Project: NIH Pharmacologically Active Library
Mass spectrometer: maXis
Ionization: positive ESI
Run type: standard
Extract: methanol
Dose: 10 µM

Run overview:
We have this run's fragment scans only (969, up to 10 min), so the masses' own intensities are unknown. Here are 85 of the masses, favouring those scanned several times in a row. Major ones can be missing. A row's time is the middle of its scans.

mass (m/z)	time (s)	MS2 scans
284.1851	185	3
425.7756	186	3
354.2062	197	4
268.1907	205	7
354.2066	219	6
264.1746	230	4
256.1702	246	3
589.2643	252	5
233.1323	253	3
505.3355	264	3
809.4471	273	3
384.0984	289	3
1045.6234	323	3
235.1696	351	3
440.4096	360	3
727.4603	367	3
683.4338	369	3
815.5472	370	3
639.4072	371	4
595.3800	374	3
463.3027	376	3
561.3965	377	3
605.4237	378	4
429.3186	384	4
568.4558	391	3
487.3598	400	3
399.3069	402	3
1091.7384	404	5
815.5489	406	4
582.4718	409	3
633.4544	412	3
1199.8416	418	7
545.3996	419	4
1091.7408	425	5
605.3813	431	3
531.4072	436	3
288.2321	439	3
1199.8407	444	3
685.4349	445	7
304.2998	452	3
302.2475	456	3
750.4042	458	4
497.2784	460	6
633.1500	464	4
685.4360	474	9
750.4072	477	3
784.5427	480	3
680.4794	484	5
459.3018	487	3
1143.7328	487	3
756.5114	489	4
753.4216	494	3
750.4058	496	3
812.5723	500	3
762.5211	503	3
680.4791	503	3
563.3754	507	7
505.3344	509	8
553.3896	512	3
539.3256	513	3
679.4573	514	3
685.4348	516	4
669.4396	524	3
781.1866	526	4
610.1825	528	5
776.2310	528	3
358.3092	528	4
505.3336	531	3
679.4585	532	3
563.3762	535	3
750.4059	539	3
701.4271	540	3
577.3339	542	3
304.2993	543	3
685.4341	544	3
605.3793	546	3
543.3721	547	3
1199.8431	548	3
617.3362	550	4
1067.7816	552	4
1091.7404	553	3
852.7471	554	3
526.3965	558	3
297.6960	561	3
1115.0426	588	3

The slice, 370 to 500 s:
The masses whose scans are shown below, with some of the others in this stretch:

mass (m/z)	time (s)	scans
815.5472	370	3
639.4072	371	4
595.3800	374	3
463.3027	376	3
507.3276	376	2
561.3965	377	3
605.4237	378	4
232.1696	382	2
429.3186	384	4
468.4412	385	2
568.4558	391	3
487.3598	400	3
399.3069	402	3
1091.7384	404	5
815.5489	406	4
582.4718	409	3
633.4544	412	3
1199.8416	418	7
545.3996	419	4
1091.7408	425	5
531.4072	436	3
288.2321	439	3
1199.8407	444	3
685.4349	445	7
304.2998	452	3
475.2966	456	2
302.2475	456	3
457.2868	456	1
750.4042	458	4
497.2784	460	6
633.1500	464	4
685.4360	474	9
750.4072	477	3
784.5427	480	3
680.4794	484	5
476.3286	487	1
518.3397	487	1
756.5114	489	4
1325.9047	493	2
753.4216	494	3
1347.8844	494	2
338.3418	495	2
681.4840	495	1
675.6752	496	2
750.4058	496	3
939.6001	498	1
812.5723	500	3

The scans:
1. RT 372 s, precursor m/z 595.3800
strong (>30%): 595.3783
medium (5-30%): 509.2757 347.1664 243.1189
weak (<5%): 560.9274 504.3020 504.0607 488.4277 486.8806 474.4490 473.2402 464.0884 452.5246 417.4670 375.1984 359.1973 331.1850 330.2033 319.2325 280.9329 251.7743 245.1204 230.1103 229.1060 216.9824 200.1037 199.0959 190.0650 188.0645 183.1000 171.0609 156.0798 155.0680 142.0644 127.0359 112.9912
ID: Ion formula probably C33H55O9+. This scan alone may not settle the call.

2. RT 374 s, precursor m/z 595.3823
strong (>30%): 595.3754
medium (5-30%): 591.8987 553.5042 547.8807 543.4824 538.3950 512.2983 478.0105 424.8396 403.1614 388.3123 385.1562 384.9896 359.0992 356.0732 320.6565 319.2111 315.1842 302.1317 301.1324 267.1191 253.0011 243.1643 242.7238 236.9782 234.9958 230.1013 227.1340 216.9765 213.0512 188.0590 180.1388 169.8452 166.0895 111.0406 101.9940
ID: Ion formula probably C33H55O9+. This scan alone may not settle the call. Some main peaks are unassigned, so the spectrum may be mixed.

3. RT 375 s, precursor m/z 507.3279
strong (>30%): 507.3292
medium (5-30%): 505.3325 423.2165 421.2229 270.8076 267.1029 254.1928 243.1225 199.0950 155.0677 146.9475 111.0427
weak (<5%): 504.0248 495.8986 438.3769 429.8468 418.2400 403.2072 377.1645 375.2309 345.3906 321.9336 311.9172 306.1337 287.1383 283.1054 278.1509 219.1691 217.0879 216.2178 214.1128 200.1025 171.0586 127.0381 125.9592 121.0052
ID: Ion formula probably C29H47O7+. This scan alone may not settle the call.

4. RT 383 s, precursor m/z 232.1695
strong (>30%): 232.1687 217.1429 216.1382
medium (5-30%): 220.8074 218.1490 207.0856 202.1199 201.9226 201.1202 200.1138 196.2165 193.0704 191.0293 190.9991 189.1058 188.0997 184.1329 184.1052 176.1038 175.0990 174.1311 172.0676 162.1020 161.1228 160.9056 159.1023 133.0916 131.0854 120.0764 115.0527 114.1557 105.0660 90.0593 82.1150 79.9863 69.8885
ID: Ion formula probably C15H22NO+. This scan alone may not settle the call. Some main peaks are unassigned, so the spectrum may be mixed.

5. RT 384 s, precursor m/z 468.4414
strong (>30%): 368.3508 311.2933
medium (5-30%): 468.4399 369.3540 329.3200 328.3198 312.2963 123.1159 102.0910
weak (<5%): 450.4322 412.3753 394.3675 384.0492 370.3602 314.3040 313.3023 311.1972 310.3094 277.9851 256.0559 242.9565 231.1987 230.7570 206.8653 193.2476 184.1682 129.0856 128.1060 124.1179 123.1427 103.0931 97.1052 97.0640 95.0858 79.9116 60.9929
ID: [M+H]+ of C29H57NO3; a weak lead is CCCCCCCCCCCCCCCCCC(=O)OCCN1C(C)(C)CC(O)CC1(C)C or something close to it. Class: Fatty Acyls.
Peaks: 468.4399 = precursor; 368.3508 = C23H46NO2+; 328.3198 = C20H42NO2+; 311.2933 = C20H39O2+; 128.1060 = C7H14NO+; 123.1159 = C9H15+; 102.0910 = C5H12NO+

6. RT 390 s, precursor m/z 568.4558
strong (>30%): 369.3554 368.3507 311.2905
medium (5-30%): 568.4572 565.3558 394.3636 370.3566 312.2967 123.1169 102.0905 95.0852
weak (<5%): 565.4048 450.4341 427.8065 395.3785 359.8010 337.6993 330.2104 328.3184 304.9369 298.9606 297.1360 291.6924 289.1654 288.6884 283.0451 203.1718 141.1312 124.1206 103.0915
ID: Likely formula C33H61NO6 ([M+H]+, ion C33H62NO6+).
Peaks: 568.4572 = precursor; 450.4341 = C29H56NO2+; 394.3636 = C25H48NO2+; 368.3507 = C23H46NO2+; 328.3184 = C20H42NO2+; 311.2905 = C20H39O2+; 289.1654 = C14H25O6+; 123.1169 = C9H15+; 102.0905 = C5H12NO+; 95.0852 = C7H11+
Chance of each structure for C33H61NO6 [M+H]+: CCCCCCCCCCCCCCCCCC(=O)OCCN1C(C)(C)CC(OC(=O)CCC(=O)O)CC1(C)C (in silico), p=0.21; other, p=0.79

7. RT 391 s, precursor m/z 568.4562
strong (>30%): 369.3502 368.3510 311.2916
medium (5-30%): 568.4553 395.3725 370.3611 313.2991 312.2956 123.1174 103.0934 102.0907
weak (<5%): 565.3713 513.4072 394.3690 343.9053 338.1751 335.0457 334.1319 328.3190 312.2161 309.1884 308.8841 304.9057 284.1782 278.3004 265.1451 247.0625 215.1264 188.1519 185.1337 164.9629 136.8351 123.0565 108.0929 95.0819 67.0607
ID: Likely formula C33H61NO6 ([M+H]+, ion C33H62NO6+).
Peaks: 568.4553 = precursor; 368.3510 = C23H46NO2+; 311.2916 = C20H39O2+; 215.1264 = C11H19O4+; 123.1174 = C9H15+; 102.0907 = C5H12NO+
Chance of each structure for C33H61NO6 [M+H]+: CCCCCCCCCCCCCCCCCC(=O)OCCN1C(C)(C)CC(OC(=O)CCC(=O)O)CC1(C)C (in silico), p=0.21; other, p=0.79

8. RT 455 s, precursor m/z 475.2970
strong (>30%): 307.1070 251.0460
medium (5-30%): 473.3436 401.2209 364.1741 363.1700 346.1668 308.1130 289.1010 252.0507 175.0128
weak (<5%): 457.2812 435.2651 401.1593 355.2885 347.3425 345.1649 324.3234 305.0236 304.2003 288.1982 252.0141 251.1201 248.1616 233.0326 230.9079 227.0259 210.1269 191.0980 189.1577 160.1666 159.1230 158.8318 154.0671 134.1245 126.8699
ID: [M+H]+ of C28H43O4P; best candidate, uncertain: bis(2,4-ditert-butylphenyl) hydrogen phosphate, CC(C)(C)c1ccc(OP(=O)(O)Oc2ccc(C(C)(C)C)cc2C(C)(C)C)c(C(C)(C)C)c1. Class: Organic phosphoric acids and derivatives.
Peaks: 457.2812 = C28H42O3P+ loss of H2O; 435.2651 = C25H40O4P+ loss of C3H4; 401.2209 = C24H34O3P+ loss of C4H10O; 363.1700 = C20H28O4P+; 307.1070 = C16H20O4P+; 289.1010 = C16H18O3P+
Chance of each structure for C28H43O4P [M+H]+: bis(2,4-ditert-butylphenyl) hydrogen phosphate, CC(C)(C)c1ccc(OP(=O)(O)Oc2ccc(C(C)(C)C)cc2C(C)(C)C)c(C(C)(C)C)c1, p=0.66; other, p=0.34

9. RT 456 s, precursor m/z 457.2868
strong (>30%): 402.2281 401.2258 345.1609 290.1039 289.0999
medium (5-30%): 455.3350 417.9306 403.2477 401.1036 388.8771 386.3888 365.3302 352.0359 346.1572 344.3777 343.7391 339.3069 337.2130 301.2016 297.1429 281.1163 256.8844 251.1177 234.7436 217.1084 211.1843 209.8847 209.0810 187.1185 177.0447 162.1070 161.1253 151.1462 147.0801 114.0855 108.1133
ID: Elutes with scan 8, and together they fit one molecule, C28H43O4P, as [M+H]+ there and [M+H-H2O]+ here. The ion is then C28H42O3P+.
Peaks: 401.2258 = C24H34O3P+ loss of C4H8; 345.1609 = C20H26O3P+; 339.3069 = C25H39+; 289.0999 = C16H18O3P+; 151.1462 = C11H19+

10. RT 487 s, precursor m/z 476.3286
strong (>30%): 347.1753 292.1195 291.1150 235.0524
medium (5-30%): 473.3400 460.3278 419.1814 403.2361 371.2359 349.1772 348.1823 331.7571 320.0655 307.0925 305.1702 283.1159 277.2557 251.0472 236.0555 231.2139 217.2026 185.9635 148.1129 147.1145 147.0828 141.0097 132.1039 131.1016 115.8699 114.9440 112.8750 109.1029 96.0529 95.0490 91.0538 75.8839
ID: Likely formula C28H43O3P ([M+NH4]+, ion C28H47NO3P+). Class: Benzene and substituted derivatives.
Peaks: 403.2361 = C24H36O3P+ loss of C4H11N; 347.1753 = C20H28O3P+; 291.1150 = C16H20O3P+; 147.1145 = C11H15+; 91.0538 = C7H7+
Chance of each structure for C28H43O3P [M+NH4]+: bis(2,4-ditert-butylphenyl) hydrogen phosphite, CC(C)(C)c1ccc(OP(O)Oc2ccc(C(C)(C)C)cc2C(C)(C)C)c(C(C)(C)C)c1, p=0.41; other, p=0.59

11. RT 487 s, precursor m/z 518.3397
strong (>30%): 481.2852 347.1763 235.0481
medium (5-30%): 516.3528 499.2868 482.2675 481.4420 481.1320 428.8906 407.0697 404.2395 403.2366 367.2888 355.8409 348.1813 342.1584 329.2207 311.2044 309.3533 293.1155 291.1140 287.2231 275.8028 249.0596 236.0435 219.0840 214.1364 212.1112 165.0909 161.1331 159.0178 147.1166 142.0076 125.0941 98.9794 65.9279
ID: Ion formula probably C30H49NO4P+. This scan alone may not settle the call. Some main peaks are unassigned, so the spectrum may be mixed.

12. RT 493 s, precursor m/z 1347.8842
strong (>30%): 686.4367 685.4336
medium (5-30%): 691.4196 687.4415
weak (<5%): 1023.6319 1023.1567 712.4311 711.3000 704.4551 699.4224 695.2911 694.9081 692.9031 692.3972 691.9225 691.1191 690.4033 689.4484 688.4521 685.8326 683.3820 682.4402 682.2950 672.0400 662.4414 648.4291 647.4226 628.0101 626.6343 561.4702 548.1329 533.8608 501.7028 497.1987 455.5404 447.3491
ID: Ion formula probably C84H126NaO8P2+. This ion alone may not settle the call. Some main peaks are unassigned, so the spectrum may be mixed.

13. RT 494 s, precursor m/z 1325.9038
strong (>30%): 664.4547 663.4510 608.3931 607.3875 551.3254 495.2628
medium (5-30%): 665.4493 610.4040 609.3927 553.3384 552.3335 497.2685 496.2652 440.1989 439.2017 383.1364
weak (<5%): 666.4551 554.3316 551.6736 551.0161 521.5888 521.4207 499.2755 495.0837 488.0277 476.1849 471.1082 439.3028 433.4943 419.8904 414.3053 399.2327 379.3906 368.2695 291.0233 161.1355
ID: Ion formula probably C84H127O8P2+. This ion alone may not settle the call. Some main peaks are unassigned, so the spectrum may be mixed.

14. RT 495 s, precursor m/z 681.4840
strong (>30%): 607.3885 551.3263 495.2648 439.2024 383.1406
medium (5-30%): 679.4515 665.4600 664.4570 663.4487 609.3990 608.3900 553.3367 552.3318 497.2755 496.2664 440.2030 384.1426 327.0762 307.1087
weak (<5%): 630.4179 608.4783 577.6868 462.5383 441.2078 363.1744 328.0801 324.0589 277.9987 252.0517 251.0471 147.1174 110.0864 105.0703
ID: Likely Tris(2,4-di-tert-butylphenyl)phosphate, CC(C)(C)c1ccc(OP(=O)(Oc2ccc(C(C)(C)C)cc2C(C)(C)C)Oc2ccc(C(C)(C)C)cc2C(C)(C)C)c(C(C)(C)C)c1 (C42H63O4P, [M+NH4]+). The selected precursor is its M+1 isotope peak.

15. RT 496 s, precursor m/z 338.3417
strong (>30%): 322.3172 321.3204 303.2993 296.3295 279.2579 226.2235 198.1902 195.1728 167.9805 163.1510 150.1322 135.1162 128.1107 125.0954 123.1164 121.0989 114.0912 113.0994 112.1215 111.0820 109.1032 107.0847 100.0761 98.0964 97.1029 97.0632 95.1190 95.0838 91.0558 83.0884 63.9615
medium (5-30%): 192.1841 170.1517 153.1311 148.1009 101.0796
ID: Composition C22H44NO+; not identified further. Some main peaks are unassigned, so the spectrum may be mixed.

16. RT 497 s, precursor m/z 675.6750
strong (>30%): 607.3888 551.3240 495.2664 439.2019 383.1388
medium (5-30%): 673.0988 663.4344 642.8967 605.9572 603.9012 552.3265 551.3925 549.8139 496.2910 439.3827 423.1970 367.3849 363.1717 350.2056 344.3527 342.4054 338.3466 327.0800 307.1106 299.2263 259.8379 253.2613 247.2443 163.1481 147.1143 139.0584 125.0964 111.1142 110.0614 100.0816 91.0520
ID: Composition C44H87N2O2+; not identified further. This scan alone may not settle the call. Some main peaks are unassigned, so the spectrum may be mixed.

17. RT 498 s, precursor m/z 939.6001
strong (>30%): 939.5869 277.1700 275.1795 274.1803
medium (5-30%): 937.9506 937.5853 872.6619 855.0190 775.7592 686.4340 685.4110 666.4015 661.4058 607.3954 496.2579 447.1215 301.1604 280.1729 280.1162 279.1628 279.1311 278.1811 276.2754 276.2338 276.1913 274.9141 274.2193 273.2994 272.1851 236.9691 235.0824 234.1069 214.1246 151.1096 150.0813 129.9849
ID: Ion formula probably C56H84NaO10+. This ion alone may not settle the call.

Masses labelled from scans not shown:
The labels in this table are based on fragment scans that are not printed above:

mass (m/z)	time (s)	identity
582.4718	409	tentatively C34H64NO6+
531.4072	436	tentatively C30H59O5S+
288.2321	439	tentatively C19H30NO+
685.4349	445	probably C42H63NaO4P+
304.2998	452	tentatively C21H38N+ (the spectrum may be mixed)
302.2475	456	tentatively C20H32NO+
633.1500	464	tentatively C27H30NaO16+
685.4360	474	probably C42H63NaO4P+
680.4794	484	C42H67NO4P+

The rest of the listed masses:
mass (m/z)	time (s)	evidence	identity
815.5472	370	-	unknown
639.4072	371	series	probably a PEG-type polymer or detergent, one of a series 44.026 Da apart in neutral mass
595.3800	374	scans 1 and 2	tentatively C33H55O9+, in a PEG-type series, so probably a contaminant
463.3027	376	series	probably a PEG-type polymer or detergent, one of a series 44.026 Da apart in neutral mass
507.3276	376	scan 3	tentatively C29H47O7+, in a PEG-type series, so probably a contaminant
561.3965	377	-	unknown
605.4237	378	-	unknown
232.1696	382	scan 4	tentatively C15H22NO+ (the spectrum may be mixed)
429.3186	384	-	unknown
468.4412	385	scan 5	tentatively CCCCCCCCCCCCCCCCCC(=O)OCCN1C(C)(C)CC(O)CC1(C)C or an isomer, C29H57NO3 [M+H]+, usually a lab contaminant
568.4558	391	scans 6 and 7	probably C33H61NO6 [M+H]+
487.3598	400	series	probably a PEG-type polymer or detergent, one of a series 44.026 Da apart in neutral mass
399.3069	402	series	probably a PEG-type polymer or detergent, one of a series 44.026 Da apart in neutral mass
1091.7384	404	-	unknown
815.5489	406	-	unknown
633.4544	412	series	probably a PEG-type polymer or detergent, one of a series 44.026 Da apart in neutral mass
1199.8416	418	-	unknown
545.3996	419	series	probably a PEG-type polymer or detergent, one of a series 44.026 Da apart in neutral mass
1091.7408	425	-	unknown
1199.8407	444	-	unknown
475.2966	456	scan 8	tentatively bis(2,4-ditert-butylphenyl) hydrogen phosphate, C28H43O4P [M+H]+, usually a lab contaminant
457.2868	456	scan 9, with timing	probably [M+H-H2O]+ of the molecule that gives 475.2966 (C28H43O4P), usually a lab contaminant
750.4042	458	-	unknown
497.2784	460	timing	probably [M+Na]+ of the molecule that gives 475.2966 (C28H43O4P), usually a lab contaminant
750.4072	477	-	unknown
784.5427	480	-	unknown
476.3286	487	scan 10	probably C28H43O3P [M+NH4]+
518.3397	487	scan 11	tentatively C30H49NO4P+ (the spectrum may be mixed)
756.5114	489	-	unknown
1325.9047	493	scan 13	tentatively C84H127O8P2+ (the spectrum may be mixed)
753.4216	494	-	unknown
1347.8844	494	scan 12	tentatively C84H126NaO8P2+ (the spectrum may be mixed)
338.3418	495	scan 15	probably C22H44NO+ (the spectrum may be mixed)
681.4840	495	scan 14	perhaps an isotope peak of C42H67NO4P+
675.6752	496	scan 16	probably C44H87N2O2+ (the spectrum may be mixed)
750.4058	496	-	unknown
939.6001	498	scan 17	tentatively C56H84NaO10+
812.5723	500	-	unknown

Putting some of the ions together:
- At 456 s, 3 masses probably come from one molecule, tentatively bis(2,4-ditert-butylphenyl) hydrogen phosphate (C28H43O4P), usually a lab contaminant: 475.2966 [M+H]+, 497.2784 [M+Na]+ and 457.2868 [M+H-H2O]+.